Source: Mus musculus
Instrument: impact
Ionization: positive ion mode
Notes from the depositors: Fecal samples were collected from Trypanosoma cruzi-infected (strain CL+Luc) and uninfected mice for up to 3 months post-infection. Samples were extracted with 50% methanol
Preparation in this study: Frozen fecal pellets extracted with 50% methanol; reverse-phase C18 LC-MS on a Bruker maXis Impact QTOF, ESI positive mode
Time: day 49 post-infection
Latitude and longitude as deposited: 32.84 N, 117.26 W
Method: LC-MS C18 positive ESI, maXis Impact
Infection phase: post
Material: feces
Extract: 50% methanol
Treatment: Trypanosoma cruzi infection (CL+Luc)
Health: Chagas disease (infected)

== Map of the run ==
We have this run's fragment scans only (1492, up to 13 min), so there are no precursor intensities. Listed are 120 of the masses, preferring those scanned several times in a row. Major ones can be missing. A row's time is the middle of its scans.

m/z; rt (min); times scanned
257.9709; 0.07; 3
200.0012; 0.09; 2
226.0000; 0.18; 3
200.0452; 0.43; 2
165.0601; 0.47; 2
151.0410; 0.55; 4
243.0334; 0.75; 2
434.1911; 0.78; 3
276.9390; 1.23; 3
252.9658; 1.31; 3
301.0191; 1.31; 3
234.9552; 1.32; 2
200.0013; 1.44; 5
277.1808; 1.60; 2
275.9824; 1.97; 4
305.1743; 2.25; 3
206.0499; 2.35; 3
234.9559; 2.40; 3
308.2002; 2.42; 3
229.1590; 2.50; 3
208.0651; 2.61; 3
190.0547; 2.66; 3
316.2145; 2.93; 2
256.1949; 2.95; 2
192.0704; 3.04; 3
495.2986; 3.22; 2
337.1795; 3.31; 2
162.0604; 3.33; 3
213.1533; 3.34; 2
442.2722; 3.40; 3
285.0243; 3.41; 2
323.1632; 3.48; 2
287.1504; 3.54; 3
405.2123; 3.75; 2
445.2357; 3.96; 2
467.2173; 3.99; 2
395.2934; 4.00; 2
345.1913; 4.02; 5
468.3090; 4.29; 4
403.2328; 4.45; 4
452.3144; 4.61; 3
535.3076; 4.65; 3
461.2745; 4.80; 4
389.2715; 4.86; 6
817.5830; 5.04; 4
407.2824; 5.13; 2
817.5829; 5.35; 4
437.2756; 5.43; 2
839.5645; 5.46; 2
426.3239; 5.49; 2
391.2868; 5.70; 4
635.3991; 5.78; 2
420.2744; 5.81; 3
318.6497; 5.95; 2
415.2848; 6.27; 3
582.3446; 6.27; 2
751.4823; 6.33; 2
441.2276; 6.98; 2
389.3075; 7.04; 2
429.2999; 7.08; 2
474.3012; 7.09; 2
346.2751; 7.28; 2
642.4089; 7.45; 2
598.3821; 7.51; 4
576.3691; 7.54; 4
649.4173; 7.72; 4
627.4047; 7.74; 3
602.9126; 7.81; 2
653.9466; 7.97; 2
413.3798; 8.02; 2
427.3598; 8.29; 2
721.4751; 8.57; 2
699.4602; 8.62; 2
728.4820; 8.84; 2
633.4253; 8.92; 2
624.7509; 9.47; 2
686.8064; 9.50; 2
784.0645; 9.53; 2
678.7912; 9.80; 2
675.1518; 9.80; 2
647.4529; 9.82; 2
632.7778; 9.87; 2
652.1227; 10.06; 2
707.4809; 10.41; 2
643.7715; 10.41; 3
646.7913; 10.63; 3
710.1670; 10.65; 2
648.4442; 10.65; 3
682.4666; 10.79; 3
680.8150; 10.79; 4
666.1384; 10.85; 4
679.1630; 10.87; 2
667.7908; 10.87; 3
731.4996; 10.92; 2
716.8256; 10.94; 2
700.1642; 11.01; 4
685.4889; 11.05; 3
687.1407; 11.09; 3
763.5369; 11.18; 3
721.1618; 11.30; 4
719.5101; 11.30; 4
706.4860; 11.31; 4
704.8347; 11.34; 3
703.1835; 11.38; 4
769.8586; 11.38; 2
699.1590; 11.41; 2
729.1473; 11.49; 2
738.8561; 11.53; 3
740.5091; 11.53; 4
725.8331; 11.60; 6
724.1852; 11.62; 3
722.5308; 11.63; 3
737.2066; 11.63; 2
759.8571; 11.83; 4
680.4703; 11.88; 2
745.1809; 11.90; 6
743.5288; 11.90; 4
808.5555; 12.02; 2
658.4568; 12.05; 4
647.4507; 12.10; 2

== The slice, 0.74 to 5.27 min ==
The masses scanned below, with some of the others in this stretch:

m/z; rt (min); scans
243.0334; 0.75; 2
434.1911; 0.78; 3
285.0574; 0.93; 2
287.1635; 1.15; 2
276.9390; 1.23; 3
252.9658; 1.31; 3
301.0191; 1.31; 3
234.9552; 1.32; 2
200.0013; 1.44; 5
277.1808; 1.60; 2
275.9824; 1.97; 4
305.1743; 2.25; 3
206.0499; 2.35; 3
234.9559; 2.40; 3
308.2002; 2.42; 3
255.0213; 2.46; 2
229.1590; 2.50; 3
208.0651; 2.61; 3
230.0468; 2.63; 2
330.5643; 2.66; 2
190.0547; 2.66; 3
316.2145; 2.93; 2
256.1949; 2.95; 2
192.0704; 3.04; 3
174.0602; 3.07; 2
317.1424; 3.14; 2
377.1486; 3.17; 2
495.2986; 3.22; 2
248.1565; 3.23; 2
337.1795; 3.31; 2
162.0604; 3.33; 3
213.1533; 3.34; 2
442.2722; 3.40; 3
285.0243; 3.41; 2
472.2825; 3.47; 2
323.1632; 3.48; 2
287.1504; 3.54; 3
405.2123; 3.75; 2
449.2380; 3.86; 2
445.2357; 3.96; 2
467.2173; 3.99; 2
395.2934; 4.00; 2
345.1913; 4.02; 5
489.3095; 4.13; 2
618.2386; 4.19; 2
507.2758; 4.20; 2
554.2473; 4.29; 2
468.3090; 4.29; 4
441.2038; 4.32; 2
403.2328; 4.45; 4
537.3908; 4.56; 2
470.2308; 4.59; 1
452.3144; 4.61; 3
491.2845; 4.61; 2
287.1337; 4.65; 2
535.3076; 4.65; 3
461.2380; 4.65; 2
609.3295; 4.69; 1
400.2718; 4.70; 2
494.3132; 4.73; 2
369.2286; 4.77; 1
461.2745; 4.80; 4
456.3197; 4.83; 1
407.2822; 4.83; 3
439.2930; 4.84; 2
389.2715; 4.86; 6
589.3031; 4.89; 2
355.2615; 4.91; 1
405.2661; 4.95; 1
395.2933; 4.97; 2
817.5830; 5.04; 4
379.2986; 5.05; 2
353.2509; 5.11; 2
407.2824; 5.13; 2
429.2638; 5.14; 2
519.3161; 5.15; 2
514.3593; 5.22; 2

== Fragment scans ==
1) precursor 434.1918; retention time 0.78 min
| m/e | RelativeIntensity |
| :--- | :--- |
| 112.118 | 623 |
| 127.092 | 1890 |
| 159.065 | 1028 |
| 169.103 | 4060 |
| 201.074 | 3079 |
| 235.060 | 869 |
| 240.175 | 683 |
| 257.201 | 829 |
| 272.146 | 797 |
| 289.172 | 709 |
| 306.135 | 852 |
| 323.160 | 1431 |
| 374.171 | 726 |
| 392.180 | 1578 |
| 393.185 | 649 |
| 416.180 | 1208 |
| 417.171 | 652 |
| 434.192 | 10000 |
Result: Likely formula C17H31N5O4S2 ([M+H]+, ion C17H32N5O4S2+). This scan alone may not settle the call.
Peak assignments: 169.103 C13H13+ | 201.074 C13H13S+ | 289.172 C12H25N4O2S+ loss of C5H7NO2S | 306.135 C12H24N3O2S2+ loss of C5H8N2O2 | 323.160 C12H27N4O2S2+ loss of C5H5NO2 | 374.171 C15H28N5O2S2+ loss of C2H4O2 | 392.180 C15H30N5O3S2+ loss of C2H2O | 416.180 C17H30N5O3S2+ loss of H2O | 434.192 C17H32N5O4S2+ precursor

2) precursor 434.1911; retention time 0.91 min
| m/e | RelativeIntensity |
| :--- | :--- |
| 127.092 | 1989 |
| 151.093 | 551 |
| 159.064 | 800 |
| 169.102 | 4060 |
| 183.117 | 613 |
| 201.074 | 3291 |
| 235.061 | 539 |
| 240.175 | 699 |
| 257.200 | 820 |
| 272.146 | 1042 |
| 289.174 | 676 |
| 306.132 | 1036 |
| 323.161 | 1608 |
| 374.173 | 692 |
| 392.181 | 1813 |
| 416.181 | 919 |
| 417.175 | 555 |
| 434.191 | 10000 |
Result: Likely formula C17H31N5O4S2 ([M+H]+, ion C17H32N5O4S2+). This scan alone may not settle the call.
Peak assignments: 169.102 C13H13+ | 183.117 C14H15+ | 201.074 C13H13S+ | 289.174 C12H25N4O2S+ loss of C5H7NO2S | 306.132 C12H24N3O2S2+ loss of C5H8N2O2 | 323.161 C12H27N4O2S2+ loss of C5H5NO2 | 374.173 C15H28N5O2S2+ loss of C2H4O2 | 392.181 C15H30N5O3S2+ loss of C2H2O | 416.181 C17H30N5O3S2+ loss of H2O | 434.191 C17H32N5O4S2+ precursor

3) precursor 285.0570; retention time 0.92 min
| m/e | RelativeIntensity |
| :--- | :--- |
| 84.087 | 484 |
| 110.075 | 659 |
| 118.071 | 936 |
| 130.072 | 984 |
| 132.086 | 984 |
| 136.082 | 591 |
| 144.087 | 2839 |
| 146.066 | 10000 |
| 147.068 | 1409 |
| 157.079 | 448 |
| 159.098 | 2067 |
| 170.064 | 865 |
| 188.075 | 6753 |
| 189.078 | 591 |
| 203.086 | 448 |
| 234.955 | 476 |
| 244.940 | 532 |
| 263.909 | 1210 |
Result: Composition C11H13N2O5S+; not identified further. Much of the strong signal is not assigned to this ion.

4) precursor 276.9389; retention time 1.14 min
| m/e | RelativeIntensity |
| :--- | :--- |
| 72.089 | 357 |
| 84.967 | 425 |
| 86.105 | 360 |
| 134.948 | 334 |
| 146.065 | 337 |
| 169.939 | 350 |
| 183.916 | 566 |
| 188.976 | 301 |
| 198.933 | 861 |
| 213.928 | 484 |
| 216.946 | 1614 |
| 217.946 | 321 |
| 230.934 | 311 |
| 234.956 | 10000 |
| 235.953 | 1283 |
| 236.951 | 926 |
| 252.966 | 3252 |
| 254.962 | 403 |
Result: Reads as inorganic or metal-containing ion.

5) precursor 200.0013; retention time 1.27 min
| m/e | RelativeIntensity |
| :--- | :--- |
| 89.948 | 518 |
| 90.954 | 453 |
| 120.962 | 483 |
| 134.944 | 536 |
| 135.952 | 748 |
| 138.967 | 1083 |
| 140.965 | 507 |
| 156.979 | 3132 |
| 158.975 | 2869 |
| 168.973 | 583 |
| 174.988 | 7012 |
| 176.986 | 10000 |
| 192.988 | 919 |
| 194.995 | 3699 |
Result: Reads as inorganic or metal-containing ion.

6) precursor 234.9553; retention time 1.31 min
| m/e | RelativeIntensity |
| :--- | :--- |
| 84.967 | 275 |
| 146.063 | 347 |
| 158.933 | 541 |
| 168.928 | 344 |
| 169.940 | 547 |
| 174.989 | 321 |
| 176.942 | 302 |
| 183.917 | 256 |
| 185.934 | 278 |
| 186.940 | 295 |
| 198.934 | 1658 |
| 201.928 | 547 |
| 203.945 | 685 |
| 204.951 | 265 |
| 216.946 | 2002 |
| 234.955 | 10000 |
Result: Reads as inorganic or metal-containing ion.

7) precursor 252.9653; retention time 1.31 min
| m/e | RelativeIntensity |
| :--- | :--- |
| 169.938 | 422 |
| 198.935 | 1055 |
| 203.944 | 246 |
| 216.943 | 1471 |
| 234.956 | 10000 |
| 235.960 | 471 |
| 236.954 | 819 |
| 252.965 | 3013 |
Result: Reads as inorganic or metal-containing ion.

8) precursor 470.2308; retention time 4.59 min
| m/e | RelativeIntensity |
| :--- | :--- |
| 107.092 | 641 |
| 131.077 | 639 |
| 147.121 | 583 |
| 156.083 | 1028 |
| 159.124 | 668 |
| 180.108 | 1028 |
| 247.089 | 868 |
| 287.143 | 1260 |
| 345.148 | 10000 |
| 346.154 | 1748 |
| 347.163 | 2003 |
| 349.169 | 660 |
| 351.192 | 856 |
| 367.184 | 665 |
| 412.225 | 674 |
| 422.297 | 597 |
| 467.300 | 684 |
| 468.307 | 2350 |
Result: By mass alone: 159.124 C6H15N4O+.

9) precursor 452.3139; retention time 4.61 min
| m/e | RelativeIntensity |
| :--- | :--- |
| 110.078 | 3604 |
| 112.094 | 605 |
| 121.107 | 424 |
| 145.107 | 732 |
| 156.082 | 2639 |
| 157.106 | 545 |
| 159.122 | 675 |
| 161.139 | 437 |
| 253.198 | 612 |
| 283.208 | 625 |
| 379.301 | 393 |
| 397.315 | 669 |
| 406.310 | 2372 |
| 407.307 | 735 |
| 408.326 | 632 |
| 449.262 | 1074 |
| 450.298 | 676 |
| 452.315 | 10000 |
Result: Composition C24H42N3O5+; not identified further. This scan alone may not settle the call.

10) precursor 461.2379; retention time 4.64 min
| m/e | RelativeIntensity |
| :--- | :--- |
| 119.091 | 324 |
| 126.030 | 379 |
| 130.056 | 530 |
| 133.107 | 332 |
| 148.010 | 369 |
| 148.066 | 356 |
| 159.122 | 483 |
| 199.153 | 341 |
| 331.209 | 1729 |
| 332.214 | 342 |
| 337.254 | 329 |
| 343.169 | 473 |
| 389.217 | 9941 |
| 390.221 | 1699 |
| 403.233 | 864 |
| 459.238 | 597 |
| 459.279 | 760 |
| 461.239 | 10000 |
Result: Best ion formula, uncertain: C20H38NaO10+.
Peak assignments: 331.209 C15H32NaO6+ loss of C5H6O4
Possible structures for C20H38O10 [M+Na]+ (probability): C=CCOCCOCCOCCOCCOCCOCCOCCOCCC(=O)O, p=0.47 | not listed, p=0.53

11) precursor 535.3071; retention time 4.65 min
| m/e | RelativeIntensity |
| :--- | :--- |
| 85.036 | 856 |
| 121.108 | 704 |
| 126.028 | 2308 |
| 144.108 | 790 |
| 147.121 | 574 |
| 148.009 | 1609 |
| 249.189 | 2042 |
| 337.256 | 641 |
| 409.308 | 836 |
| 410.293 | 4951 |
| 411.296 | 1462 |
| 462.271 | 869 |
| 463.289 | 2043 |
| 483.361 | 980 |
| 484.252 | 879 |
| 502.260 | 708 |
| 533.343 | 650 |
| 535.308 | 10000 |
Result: Best ion formula, uncertain: C25H47N2O8S+.
Peak assignments: 147.121 C8H19S+ | 249.189 C13H29O2S+ | 409.308 C23H41N2O4+ loss of C2H6O4S | 463.289 C22H43N2O6S+ loss of C3H4O2 | 535.308 C25H47N2O8S+ precursor
Possible structures for C25H46N2O8S [M+H]+ (probability): C[N+](C)(C)CC(CC(=O)[O-])OC(=O)CCCCCCCC=CCCCCCC(=O)NCCS(=O)(=O)O (in silico), p=0.22 | not listed, p=0.78

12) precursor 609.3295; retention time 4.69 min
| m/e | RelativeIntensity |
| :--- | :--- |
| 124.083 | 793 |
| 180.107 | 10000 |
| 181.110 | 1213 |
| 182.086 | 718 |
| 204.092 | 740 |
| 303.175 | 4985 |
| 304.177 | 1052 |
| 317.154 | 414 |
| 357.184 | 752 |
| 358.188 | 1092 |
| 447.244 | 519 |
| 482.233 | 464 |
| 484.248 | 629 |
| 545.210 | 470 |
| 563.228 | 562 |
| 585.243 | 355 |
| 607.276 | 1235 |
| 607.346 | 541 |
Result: Likely formula C33H44N4O7 ([M+H]+, ion C33H45N4O7+).

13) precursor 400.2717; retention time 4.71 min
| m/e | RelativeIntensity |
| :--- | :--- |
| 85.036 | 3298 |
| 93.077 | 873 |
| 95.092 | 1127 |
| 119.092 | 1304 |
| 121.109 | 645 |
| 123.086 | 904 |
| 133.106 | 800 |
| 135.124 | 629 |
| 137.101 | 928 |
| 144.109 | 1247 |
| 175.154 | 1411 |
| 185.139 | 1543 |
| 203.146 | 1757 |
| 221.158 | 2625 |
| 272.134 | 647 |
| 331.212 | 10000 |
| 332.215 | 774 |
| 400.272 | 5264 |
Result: Composition C21H38NO6+; not identified further.

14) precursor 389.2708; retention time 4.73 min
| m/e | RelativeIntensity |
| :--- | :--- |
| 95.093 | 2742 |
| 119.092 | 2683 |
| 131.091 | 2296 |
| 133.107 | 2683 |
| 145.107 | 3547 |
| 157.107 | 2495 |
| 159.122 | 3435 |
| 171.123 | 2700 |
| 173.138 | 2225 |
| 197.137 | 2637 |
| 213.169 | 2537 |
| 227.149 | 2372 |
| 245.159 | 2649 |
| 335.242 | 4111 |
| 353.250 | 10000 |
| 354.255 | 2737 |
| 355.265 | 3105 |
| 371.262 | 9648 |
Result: Composition C24H37O4+; not identified further. Much of the strong signal is not assigned to this ion.

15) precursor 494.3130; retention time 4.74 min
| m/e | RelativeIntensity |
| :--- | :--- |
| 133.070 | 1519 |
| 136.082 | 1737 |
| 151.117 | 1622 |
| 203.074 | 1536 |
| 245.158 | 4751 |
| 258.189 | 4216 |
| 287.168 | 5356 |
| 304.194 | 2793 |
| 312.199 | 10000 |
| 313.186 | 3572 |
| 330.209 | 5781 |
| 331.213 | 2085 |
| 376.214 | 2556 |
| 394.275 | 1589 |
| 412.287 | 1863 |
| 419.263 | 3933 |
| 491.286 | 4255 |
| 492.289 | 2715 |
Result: Best ion formula, uncertain: C27H44NO7+. This spectrum alone may not be enough to confirm it.

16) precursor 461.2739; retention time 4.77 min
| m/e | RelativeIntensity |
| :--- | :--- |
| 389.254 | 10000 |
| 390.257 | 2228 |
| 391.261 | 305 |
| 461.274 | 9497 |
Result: Likely formula C21H42O9 ([M+Na]+, ion C21H42NaO9+).
Possible structures for C21H42O9 [M+Na]+ (probability): CC(O)COC(C)COC(C)COC(C)COC(C)COC(C)COCCC(=O)O, p=0.24 | CC(O)COC(C)COC(C)COC(C)COC(C)COC(C)COC(C)C(=O)O (in silico), p=0.11 | not listed, p=0.65

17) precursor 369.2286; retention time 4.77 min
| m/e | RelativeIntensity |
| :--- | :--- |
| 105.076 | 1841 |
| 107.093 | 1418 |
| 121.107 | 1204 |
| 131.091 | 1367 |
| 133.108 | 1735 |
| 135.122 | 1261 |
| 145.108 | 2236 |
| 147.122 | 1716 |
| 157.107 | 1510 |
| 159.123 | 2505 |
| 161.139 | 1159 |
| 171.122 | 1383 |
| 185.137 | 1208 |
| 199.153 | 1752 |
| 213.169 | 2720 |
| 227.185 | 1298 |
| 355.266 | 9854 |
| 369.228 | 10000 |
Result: Best ion formula, uncertain: C18H34NaO6+. This ion alone may not settle the call. Much of the strong signal is not assigned to this ion.

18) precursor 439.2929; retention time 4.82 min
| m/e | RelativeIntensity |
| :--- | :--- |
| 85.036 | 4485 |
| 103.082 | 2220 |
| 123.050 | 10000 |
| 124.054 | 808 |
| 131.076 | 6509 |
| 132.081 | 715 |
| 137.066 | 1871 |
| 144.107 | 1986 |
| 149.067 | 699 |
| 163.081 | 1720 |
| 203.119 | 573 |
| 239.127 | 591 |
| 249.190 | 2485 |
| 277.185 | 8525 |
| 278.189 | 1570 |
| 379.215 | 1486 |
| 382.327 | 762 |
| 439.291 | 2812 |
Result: Elutes with scan 16, and together they fit one molecule, C21H42O9, as [M+Na]+ there and [M+H]+ here. The ion is then C21H43O9+.

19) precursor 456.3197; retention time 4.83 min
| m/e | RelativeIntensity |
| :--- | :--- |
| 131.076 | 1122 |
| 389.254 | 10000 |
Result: Comes out with scan 16, and the two masses fit one molecule, C21H42O9, as [M+Na]+ there and [M+NH4]+ here. So this ion is probably C21H46NO9+.

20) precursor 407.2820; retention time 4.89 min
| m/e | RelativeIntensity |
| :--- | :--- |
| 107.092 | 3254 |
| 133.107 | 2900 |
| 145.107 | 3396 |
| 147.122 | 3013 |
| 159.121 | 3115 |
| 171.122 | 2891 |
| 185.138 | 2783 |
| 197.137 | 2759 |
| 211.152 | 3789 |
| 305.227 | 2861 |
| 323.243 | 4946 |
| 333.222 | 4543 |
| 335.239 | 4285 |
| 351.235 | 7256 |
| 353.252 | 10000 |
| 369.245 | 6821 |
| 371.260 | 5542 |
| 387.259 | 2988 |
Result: Composition C24H39O5+; not identified further. This scan alone may not settle the call.

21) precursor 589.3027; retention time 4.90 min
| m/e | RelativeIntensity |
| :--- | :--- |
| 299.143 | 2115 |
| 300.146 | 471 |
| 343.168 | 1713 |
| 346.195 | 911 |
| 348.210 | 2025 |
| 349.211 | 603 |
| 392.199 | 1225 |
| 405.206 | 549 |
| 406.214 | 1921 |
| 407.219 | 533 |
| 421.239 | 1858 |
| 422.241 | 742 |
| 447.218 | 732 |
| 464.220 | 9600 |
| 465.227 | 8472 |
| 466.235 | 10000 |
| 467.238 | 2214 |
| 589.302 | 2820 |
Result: Likely formula C33H40N4O6 ([M+H]+, ion C33H41N4O6+).
Peak assignments: 346.195 C22H24N3O+ | 348.210 C22H26N3O+ | 392.199 C23H26N3O3+ loss of C10H15NO3 | 406.214 C24H28N3O3+ loss of C9H13NO3 | 447.218 C28H31O5+ loss of C5H10N4O | 464.220 C26H30N3O5+ loss of C7H11NO | 465.227 C28H33O6+ loss of C5H8N4 | 466.235 C26H32N3O5+ loss of C7H9NO | 589.302 C33H41N4O6+ precursor
Possible structures for C33H40N4O6 [M+H]+ (probability): CC=C1C(=CC2=NC(=Cc3[nH]c(CC4NC(=O)C(CC)=C4C)c(C)c3CCC(=O)O)C(CCC(=O)O)=C2C)NC(=O)C1C (in silico), p=0.13 | not listed, p=0.87

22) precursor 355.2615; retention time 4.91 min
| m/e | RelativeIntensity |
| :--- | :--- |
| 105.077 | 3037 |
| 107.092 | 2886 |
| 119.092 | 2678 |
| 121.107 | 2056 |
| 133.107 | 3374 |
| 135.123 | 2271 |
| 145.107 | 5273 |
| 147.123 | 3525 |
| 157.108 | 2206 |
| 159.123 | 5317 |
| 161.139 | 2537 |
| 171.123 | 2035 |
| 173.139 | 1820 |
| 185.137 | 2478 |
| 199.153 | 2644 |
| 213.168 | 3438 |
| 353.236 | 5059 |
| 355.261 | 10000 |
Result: Not annotated.

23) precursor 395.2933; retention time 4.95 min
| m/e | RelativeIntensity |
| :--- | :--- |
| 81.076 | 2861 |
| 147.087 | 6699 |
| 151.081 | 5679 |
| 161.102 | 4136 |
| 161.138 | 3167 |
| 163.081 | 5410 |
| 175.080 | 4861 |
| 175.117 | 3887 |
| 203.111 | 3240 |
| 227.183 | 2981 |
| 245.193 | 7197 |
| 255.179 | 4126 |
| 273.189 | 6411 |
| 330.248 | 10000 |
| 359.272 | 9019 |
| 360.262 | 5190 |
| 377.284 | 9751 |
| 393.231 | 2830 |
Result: Composition C22H39N2O4+; not identified further. This scan alone may not settle the call. Much of the strong signal is not assigned to this ion.

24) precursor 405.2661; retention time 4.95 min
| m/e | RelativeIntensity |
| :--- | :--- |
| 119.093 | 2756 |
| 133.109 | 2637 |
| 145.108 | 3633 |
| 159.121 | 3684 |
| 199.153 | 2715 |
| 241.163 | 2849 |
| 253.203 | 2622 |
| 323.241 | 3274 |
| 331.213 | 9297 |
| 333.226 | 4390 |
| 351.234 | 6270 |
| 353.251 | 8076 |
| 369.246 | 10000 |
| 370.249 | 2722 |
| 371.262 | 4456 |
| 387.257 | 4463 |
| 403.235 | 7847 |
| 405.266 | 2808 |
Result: Composition C24H37O5+; not identified further. This scan alone may not settle the call. Much of the strong signal is not assigned to this ion.

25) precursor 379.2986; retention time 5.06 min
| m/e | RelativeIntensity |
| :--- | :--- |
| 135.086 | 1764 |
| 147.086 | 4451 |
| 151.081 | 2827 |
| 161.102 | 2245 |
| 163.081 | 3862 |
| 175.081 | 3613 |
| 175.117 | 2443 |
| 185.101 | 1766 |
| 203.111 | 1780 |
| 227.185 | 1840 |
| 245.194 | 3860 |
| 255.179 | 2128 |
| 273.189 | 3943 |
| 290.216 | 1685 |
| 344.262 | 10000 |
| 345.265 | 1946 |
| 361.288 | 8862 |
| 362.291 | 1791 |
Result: Best ion formula, uncertain: C22H39N2O3+. This scan alone may not settle the call. Much of the strong signal is not assigned to this ion.

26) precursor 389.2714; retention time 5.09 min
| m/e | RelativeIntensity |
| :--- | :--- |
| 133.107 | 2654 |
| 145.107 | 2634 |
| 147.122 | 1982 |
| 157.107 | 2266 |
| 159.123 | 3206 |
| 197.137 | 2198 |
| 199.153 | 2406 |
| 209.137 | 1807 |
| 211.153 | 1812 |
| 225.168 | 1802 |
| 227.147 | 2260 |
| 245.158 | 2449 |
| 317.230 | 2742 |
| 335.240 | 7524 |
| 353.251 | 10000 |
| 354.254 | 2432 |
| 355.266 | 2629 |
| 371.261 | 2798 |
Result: Composition C24H37O4+; not identified further. This scan alone may not settle the call. Much of the strong signal is not assigned to this ion.

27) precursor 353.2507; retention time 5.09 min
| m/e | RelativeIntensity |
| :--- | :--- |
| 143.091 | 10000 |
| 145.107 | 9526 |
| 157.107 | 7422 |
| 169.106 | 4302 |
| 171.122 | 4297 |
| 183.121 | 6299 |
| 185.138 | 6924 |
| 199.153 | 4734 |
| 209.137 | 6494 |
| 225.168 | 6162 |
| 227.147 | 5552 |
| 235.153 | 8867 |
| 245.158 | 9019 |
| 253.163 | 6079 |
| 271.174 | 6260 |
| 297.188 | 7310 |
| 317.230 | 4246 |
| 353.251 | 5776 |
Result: Best ion formula, uncertain: C24H33O2+. This scan alone may not settle the call. Much of the strong signal is not assigned to this ion.

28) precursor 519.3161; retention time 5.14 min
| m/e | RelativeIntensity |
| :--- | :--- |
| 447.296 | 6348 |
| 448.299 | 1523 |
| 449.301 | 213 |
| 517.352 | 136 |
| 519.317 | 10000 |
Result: Likely formula C24H48O10 ([M+Na]+, ion C24H48NaO10+). Class: Carboxylic acids and derivatives.
Possible structures for C24H48O10 [M+Na]+ (probability): CC(O)COC(C)COC(C)COC(C)COC(C)COC(C)COC(C)COCCC(=O)O, p=0.22 | CC(O)COC(C)COC(C)COC(C)COC(C)COC(C)COC(C)COC(C)C(=O)O (in silico), p=0.04 | CCCCCCCOCCOCCOCCOCCOCCOCCOCCOCCC(=O)O, p=0.03 | CC(CO)OCC(C)OCC(C)OCC(C)OCC(C)OCC(C)OCC(C)OCCC(=O)O (in silico), p=0.03 | not listed, p=0.68

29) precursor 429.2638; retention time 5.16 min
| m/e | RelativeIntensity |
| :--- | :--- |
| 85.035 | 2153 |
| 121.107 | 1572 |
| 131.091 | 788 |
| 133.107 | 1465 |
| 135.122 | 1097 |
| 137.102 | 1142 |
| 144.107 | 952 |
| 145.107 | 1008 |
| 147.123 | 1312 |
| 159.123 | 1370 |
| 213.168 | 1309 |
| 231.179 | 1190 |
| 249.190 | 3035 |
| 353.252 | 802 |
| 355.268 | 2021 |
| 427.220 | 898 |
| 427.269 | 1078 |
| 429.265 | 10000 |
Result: Best ion formula, uncertain: C24H38NaO5+.

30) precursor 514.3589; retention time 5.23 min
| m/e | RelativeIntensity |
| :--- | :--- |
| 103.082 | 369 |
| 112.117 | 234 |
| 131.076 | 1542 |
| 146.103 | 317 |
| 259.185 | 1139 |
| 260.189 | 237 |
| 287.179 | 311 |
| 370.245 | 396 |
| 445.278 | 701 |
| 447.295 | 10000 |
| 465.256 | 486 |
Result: Appears at about the same time as scan 28, and together they fit one molecule, C24H48O10, as [M+Na]+ there and [M+NH4]+ here. The ion is then C24H52NO10+.
Peak assignments: 447.295 C23H43O8+
Possible structures for C24H48O10 [M+NH4]+ (probability): CC(O)COC(C)COC(C)COC(C)COC(C)COC(C)COC(C)COC(C)C(=O)O (in silico), p=0.13 | not listed, p=0.87

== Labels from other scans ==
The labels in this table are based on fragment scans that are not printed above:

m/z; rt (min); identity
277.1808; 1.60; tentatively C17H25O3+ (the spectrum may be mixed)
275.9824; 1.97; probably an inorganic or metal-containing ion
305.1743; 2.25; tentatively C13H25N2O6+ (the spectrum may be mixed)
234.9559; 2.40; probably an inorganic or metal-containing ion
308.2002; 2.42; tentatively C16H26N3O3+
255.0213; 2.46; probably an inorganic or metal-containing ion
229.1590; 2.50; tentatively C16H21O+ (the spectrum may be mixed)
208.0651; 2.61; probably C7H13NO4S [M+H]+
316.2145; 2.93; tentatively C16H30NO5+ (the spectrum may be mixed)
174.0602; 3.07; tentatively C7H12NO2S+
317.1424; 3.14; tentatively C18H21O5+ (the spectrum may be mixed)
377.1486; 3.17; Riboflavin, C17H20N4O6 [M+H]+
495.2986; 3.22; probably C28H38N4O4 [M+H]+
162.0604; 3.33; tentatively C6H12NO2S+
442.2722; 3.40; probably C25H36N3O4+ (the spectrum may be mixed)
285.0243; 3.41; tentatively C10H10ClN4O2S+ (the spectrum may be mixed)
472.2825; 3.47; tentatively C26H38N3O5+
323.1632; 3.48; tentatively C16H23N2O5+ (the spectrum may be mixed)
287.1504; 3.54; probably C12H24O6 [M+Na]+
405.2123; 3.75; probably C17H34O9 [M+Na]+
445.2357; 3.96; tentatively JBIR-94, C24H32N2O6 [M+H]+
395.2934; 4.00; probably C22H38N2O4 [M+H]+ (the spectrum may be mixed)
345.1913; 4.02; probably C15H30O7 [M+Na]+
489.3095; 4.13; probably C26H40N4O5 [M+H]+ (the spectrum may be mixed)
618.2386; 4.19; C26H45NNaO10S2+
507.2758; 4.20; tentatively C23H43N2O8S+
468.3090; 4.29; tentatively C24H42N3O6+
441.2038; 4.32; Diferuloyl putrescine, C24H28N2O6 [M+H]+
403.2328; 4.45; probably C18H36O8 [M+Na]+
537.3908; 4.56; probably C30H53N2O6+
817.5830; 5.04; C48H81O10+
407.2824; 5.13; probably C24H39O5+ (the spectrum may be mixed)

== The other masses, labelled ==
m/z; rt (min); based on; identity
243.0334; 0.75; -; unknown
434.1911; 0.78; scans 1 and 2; probably C17H31N5O4S2 [M+H]+
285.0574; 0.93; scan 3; probably C11H13N2O5S+ (the spectrum may be mixed)
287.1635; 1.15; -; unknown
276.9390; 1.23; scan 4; probably an inorganic or metal-containing ion
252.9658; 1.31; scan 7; probably an inorganic or metal-containing ion
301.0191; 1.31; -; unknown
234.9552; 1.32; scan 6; probably an inorganic or metal-containing ion
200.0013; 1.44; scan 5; probably an inorganic or metal-containing ion
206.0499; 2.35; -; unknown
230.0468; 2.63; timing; probably [M+Na]+ of the molecule that gives 208.0651 (C7H13NO4S)
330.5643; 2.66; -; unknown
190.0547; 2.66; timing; probably [M+H-H2O]+ of the molecule that gives 208.0651 (C7H13NO4S)
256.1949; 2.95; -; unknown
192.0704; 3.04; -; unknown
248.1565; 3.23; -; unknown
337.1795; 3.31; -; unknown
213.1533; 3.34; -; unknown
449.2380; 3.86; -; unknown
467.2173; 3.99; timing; probably [M+Na]+ of the molecule that gives 445.2357 (tentatively JBIR-94)
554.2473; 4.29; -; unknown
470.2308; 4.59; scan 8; unknown
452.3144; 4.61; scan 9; probably C24H42N3O5+
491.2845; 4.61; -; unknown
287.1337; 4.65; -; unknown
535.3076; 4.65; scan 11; tentatively C25H47N2O8S+
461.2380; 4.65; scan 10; tentatively C20H38NaO10+
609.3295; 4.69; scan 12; probably C33H44N4O7 [M+H]+
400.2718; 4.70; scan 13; probably C21H38NO6+
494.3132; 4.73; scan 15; tentatively C27H44NO7+
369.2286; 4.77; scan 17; tentatively C18H34NaO6+ (the spectrum may be mixed)
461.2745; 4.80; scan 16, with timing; probably [M+Na]+ of the molecule that gives 456.3197 (C21H42O9)
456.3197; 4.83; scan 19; probably C21H42O9 [M+NH4]+
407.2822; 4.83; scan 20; probably C24H39O5+
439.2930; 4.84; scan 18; tentatively C21H43O9+ (the spectrum may be mixed)
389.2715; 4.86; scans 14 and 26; probably C24H37O4+ (the spectrum may be mixed)
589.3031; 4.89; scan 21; probably C33H40N4O6 [M+H]+
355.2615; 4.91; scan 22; unknown
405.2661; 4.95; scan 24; probably C24H37O5+ (the spectrum may be mixed)
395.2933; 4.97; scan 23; probably C22H39N2O4+ (the spectrum may be mixed)
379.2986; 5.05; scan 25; tentatively C22H39N2O3+ (the spectrum may be mixed)
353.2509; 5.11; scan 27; tentatively C24H33O2+ (the spectrum may be mixed)
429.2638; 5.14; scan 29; tentatively C24H38NaO5+
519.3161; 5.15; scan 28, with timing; probably [M+Na]+ of the molecule that gives 514.3593 (C24H48O10)
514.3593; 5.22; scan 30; probably C24H48O10 [M+NH4]+

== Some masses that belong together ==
- At 2.61 min, 3 masses probably come from one molecule, C7H13NO4S: 208.0651 [M+H]+, 230.0468 [M+Na]+ and 190.0547 [M+H-H2O]+.
- At 3.96 min, 2 masses probably come from one molecule, tentatively JBIR-94 (C24H32N2O6): 445.2357 [M+H]+ and 467.2173 [M+Na]+.
- At 4.83 min, 2 masses probably come from one molecule, C21H42O9: 456.3197 [M+NH4]+ and 461.2745 [M+Na]+.
- At 5.22 min, 2 masses probably come from one molecule, C24H48O10: 514.3593 [M+NH4]+ and 519.3161 [M+Na]+.